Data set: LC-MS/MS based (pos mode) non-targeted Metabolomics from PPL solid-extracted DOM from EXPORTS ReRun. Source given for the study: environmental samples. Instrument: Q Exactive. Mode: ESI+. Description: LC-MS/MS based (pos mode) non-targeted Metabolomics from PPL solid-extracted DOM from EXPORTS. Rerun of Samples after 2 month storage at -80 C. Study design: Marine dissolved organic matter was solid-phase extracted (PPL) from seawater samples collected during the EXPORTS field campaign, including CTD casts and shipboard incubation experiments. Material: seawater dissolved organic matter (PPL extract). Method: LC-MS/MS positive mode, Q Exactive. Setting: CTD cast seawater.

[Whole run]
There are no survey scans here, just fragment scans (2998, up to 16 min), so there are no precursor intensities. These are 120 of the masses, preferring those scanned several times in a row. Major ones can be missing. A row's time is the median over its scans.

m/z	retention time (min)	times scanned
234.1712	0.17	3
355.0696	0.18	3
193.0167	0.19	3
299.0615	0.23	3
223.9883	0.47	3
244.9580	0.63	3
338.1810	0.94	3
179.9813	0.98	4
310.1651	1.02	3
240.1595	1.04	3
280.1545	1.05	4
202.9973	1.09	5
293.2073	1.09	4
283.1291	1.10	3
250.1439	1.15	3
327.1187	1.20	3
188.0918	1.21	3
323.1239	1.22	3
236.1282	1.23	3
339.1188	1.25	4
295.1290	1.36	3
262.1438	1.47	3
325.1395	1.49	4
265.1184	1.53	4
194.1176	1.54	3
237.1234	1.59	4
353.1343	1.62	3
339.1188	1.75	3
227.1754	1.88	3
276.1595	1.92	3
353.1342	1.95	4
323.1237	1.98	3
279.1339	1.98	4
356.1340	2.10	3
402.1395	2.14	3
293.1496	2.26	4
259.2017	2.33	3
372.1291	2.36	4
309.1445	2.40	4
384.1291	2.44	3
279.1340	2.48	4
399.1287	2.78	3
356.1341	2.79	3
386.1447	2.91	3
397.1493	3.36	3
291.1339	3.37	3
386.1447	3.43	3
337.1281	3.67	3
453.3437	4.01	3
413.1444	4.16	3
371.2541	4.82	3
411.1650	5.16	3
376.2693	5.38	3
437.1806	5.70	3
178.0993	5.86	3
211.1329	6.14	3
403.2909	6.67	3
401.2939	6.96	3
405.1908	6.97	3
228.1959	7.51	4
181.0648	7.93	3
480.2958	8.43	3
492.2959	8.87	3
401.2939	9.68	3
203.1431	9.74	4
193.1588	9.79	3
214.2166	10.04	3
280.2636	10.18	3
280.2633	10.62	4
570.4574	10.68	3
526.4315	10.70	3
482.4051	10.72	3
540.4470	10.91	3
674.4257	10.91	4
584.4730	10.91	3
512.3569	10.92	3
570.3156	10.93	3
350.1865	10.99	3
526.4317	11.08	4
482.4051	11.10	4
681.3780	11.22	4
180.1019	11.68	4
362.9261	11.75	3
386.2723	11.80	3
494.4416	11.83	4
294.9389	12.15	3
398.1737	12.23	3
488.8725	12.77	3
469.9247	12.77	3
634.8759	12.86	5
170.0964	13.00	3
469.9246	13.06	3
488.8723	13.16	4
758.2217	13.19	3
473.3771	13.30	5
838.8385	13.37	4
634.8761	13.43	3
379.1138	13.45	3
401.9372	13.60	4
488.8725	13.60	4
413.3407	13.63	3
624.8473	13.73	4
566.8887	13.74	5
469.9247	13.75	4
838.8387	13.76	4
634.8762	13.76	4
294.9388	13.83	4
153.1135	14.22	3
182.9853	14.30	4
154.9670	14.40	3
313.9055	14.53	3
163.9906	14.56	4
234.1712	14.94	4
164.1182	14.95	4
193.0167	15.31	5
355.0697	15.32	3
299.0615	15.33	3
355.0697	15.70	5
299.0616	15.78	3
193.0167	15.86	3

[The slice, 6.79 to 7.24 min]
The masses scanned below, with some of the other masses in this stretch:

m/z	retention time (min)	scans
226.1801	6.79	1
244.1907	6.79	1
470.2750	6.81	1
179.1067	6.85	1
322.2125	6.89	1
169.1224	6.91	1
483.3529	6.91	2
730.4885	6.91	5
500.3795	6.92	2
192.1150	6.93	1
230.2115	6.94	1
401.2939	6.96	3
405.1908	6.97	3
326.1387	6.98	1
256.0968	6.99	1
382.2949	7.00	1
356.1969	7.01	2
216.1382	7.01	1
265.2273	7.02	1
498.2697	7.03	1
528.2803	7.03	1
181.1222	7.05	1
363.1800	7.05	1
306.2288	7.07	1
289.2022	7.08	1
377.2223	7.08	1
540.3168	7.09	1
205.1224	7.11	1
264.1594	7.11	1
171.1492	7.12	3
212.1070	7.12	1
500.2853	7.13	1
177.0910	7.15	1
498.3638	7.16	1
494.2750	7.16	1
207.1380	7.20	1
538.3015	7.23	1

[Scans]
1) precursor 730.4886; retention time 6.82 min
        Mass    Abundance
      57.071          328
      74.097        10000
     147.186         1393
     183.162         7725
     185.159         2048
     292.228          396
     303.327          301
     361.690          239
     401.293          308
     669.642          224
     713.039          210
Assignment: Small ions: 74.097 C4H12N+. Tentative formulas, best first: C42H68NO9+ 0.54. The first would be C42H67NO9 as [M+H]+.

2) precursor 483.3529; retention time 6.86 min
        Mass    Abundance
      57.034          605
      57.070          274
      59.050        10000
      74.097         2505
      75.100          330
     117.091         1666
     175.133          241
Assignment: [M+H]+ of C24H50O9; probably PPG (8), CC(O)COC(C)COC(C)COC(C)COC(C)COC(C)COC(C)COC(C)CO or a near isomer. Class: Organooxygen compounds.
Possible structures for C24H50O9 [M+H]+ (probability): PPG (8), CC(O)COC(C)COC(C)COC(C)COC(C)COC(C)COC(C)COC(C)CO, p=43% | CC(O)COC(C)COC(C)COC(C)COCC(C)OCC(C)OCC(C)OCC(C)O, p=6% | something else, p=51%
Peak formulas, by exact mass: m/z 117.091 C6H13O2+ | m/z 59.050 C3H7O+ | m/z 57.034 C3H5O+

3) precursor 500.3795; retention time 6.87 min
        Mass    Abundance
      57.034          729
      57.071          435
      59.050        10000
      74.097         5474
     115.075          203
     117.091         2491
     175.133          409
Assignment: Elutes with scan 2, and the two masses fit one molecule, C24H50O9, as [M+H]+ there and [M+NH4]+ here. That would make the ion C24H54NO9+.
Peak formulas, by exact mass: m/z 175.133 C9H19O3+ | m/z 117.091 C6H13O2+ | m/z 59.050 C3H7O+ | m/z 57.071 C4H9+ | m/z 57.034 C3H5O+

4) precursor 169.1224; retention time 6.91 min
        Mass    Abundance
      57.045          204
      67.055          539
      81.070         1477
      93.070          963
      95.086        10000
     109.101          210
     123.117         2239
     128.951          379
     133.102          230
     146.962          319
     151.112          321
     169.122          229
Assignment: Ion formula C10H17O2+; adduct and structure open.
Peak formulas, by exact mass: m/z 169.122 C10H17O2+ precursor | m/z 123.117 C9H15+ | m/z 95.086 C7H11+ | m/z 93.070 C7H9+ | m/z 81.070 C6H9+ | m/z 67.055 C5H7+

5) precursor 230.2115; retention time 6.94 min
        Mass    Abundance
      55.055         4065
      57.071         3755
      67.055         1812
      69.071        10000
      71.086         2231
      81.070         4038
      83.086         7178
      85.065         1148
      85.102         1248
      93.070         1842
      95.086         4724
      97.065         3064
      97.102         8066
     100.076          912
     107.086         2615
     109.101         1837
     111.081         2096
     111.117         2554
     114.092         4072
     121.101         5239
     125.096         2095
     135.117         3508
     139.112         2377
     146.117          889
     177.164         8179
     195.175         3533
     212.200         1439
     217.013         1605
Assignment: Ion formula C13H28NO2+; adduct and structure open. Class: Fatty Acyls.
Peak formulas, by exact mass: m/z 195.175 C13H23O+ | m/z 177.164 C13H21+ | m/z 146.117 C7H16NO2+ | m/z 135.117 C10H15+ | m/z 125.096 C8H13O+ | m/z 121.101 C9H13+ | m/z 114.092 C6H12NO+ | m/z 111.117 C8H15+ | m/z 111.081 C7H11O+ | m/z 109.101 C8H13+ | m/z 107.086 C8H11+ | m/z 100.076 C5H10NO+ | m/z 97.102 C7H13+ | m/z 97.065 C6H9O+ | m/z 95.086 C7H11+ | m/z 93.070 C7H9+ | m/z 85.102 C6H13+ | m/z 85.065 C5H9O+ | m/z 83.086 C6H11+ | m/z 81.070 C6H9+ | m/z 71.086 C5H11+ | m/z 69.071 C5H9+ | m/z 67.055 C5H7+ | m/z 57.071 C4H9+ | m/z 55.055 C4H7+

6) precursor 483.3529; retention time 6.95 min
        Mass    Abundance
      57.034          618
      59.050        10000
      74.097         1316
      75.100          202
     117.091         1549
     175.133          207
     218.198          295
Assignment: C24H50O9, seen as [M+H]+. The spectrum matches PPG (8), CC(O)COC(C)COC(C)COC(C)COC(C)COC(C)COC(C)COC(C)CO (MSI level 2).
Peak formulas, by exact mass: m/z 175.133 C9H19O3+ | m/z 117.091 C6H13O2+ | m/z 59.050 C3H7O+ | m/z 57.034 C3H5O+

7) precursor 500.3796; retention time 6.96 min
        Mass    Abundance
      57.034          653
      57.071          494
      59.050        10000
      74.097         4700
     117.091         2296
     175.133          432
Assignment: Appears at about the same time as scan 2, and together they fit one molecule, C24H50O9, as [M+H]+ there and [M+NH4]+ here. The ion is then C24H54NO9+.
Peak formulas, by exact mass: m/z 175.133 C9H19O3+ | m/z 117.091 C6H13O2+ | m/z 59.050 C3H7O+ | m/z 57.071 C4H9+ | m/z 57.034 C3H5O+

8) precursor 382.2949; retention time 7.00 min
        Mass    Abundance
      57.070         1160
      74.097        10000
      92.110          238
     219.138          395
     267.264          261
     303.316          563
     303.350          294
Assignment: Best ion formula, uncertain: C22H40NO4+.
Peak formulas, by exact mass: m/z 74.097 C4H12N+ | m/z 57.070 C4H9+

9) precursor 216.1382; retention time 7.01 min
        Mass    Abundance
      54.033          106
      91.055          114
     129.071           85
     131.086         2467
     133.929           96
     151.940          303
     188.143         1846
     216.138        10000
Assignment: Ion formula C14H18NO+; adduct and structure open.
Peak formulas, by exact mass: m/z 216.138 C14H18NO+ precursor | m/z 188.143 C13H18N+ | m/z 131.086 C10H11+ | m/z 91.055 C7H7+ | m/z 54.033 C3H4N+

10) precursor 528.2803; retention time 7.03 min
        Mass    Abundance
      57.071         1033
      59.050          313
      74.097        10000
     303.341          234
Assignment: Small ions: 74.097 C4H12N+. Tentative formulas, best first: C26H42NO10+ 0.57.

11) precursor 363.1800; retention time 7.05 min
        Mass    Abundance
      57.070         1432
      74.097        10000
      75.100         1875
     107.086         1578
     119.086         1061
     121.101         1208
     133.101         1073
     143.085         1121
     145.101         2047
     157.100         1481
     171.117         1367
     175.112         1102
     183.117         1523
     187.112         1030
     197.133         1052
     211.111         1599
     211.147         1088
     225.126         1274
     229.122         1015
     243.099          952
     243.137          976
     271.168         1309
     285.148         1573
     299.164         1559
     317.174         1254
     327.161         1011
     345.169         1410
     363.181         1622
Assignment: Best ion formula, uncertain: C20H27O6+. The call may need more than this one scan.

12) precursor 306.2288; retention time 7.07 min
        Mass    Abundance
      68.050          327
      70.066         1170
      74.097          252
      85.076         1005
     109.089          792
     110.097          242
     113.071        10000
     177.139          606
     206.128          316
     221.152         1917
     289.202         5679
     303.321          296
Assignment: Best ion formula, uncertain: C16H28N5O+.
Peak formulas, by exact mass: m/z 221.152 C12H19N3O+• | m/z 177.139 C11H17N2+ | m/z 113.071 C5H9N2O+ | m/z 85.076 C4H9N2+ | m/z 70.066 C4H8N+

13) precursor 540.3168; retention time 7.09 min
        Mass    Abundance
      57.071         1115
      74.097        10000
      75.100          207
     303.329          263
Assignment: Ion formula C28H46NO9+; adduct and structure open. This ion alone may not settle the call.
Peak formulas, by exact mass: m/z 74.097 C4H12N+ | m/z 57.071 C4H9+

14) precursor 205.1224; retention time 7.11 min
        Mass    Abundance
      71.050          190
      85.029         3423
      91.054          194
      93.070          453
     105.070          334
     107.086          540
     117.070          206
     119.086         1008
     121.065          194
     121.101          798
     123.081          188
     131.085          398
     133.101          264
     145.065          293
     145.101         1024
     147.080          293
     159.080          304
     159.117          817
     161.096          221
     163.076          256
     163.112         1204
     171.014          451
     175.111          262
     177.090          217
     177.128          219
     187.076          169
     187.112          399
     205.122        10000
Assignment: Ion formula C13H17O2+; adduct and structure open.
Peak formulas, by exact mass: m/z 205.122 C13H17O2+ precursor | m/z 187.112 C13H15O+ | m/z 177.128 C12H17O+ | m/z 163.112 C11H15O+ | m/z 163.076 C10H11O2+ | m/z 161.096 C11H13O+ | m/z 159.117 C12H15+ | m/z 159.080 C11H11O+ | m/z 147.080 C10H11O+ | m/z 145.101 C11H13+ | m/z 145.065 C10H9O+ | m/z 131.085 C10H11+ | m/z 123.081 C8H11O+ | m/z 121.101 C9H13+ | m/z 121.065 C8H9O+ | m/z 119.086 C9H11+ | m/z 117.070 C9H9+ | m/z 107.086 C8H11+ | m/z 105.070 C8H9+ | m/z 93.070 C7H9+ | m/z 91.054 C7H7+ | m/z 85.029 C4H5O2+ | m/z 71.050 C4H7O+

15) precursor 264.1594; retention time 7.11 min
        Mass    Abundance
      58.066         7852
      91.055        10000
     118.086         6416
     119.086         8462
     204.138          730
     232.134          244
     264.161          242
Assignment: Likely formula C15H21NO3 ([M+H]+, ion C15H22NO3+).
Possible structures for C15H21NO3 [M+H]+ (probability): methyl 2-[(2-methyl-3-phenylpropanoyl)amino]butanoate, CCC(NC(=O)C(C)Cc1ccccc1)C(=O)OC, p=10% | something else, p=90%
Peak formulas, by exact mass: m/z 264.161 C15H22NO3+ precursor | m/z 204.138 C13H18NO+ | m/z 119.086 C9H11+ | m/z 118.086 C5H12NO2+ | m/z 91.055 C7H7+ | m/z 58.066 C3H8N+

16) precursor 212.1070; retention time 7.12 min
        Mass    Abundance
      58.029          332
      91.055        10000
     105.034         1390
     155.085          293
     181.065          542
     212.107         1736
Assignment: Ion formula C14H14NO+; adduct and structure open.
Peak formulas, by exact mass: m/z 212.107 C14H14NO+ precursor | m/z 181.065 C13H9O+ | m/z 105.034 C7H5O+ | m/z 91.055 C7H7+

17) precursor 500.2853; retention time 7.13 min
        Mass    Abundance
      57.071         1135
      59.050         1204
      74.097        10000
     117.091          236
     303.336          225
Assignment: Tentative formulas, best first: C25H42NO9+ 0.77. Under C25H42NO9+: assigned product ions: 59.050 C3H7O+, 57.071 C4H9+.

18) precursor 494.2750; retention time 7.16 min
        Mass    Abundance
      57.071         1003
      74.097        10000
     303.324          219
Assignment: Small ions: 74.097 C4H12N+. Tentative formulas, best first: C26H40NO8+ 0.40.

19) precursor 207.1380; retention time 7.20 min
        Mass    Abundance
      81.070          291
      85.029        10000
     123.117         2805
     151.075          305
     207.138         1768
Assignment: Ion formula C13H19O2+; adduct and structure open.
Possible structures (probability): CC(O)=CC(=O)C1=C(C)C=CCC1(C)C as [M+H]+ (in silico), p=7% | CC(=O)CC(=O)C1=C(C)CC(O)CC1(C)C as [M+H-H2O]+, p=3% | something else, p=90%
Peak formulas, by exact mass: m/z 207.138 C13H19O2+ precursor | m/z 123.117 C9H15+ | m/z 85.029 C4H5O2+

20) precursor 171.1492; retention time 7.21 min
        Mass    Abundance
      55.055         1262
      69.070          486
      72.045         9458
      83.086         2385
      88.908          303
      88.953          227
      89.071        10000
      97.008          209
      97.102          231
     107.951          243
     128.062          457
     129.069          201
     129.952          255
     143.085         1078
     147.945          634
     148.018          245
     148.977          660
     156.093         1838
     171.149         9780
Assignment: Likely formula C9H18N2O ([M+H]+, ion C9H19N2O+).
Possible structures for C9H18N2O [M+H]+ (probability): 3-Cyclohexyl-1,1-dimethylurea, CN(C)C(=O)NC1CCCCC1, p=49% | something else, p=51%
Peak formulas, by exact mass: m/z 171.149 C9H19N2O+ precursor | m/z 89.071 C3H9N2O+ | m/z 83.086 C6H11+ | m/z 72.045 C3H6NO+ | m/z 69.070 C5H9+ | m/z 55.055 C4H7+

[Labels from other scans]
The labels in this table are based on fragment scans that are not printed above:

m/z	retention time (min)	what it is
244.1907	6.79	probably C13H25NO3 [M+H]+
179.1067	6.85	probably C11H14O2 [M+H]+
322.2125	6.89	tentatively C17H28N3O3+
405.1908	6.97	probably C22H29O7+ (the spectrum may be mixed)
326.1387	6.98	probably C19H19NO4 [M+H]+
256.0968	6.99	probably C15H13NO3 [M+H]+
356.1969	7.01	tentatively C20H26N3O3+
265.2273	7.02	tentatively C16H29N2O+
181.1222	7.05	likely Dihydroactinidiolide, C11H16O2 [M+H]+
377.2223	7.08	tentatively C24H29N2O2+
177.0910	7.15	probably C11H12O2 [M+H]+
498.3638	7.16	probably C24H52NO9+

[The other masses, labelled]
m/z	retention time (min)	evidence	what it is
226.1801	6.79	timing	probably [M+H-H2O]+ of the molecule that gives 244.1907 (C13H25NO3)
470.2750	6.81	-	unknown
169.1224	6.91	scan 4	C10H17O2+
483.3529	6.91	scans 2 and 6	likely PPG (8) or an isomer, C24H50O9 [M+H]+, usually a lab contaminant
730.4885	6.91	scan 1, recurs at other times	unknown (perhaps background, or a peak's tail)
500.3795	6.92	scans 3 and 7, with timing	probably [M+NH4]+ of the molecule that gives 483.3529 (likely PPG (8) or an isomer), usually a lab contaminant
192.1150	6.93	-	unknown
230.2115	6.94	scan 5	C13H28NO2+
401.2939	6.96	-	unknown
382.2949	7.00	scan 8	tentatively C22H40NO4+
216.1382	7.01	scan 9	C14H18NO+
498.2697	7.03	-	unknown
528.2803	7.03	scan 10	unknown
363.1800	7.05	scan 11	tentatively C20H27O6+
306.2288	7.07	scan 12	tentatively C16H28N5O+
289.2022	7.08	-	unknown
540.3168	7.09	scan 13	probably C28H46NO9+
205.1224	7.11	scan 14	C13H17O2+
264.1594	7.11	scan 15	probably C15H21NO3 [M+H]+
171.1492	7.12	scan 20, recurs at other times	probably C9H18N2O [M+H]+ (perhaps background, or a peak's tail)
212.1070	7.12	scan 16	C14H14NO+
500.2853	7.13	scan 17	unknown
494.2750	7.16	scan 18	unknown
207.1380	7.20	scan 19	C13H19O2+
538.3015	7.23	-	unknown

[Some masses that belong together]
- At 6.79 min, 2 masses probably come from one molecule, C13H25NO3: 244.1907 [M+H]+ and 226.1801 [M+H-H2O]+.
- At 6.91 min, 2 masses probably come from one molecule, likely PPG (8) or an isomer (C24H50O9), usually a lab contaminant: 483.3529 [M+H]+ and 500.3795 [M+NH4]+.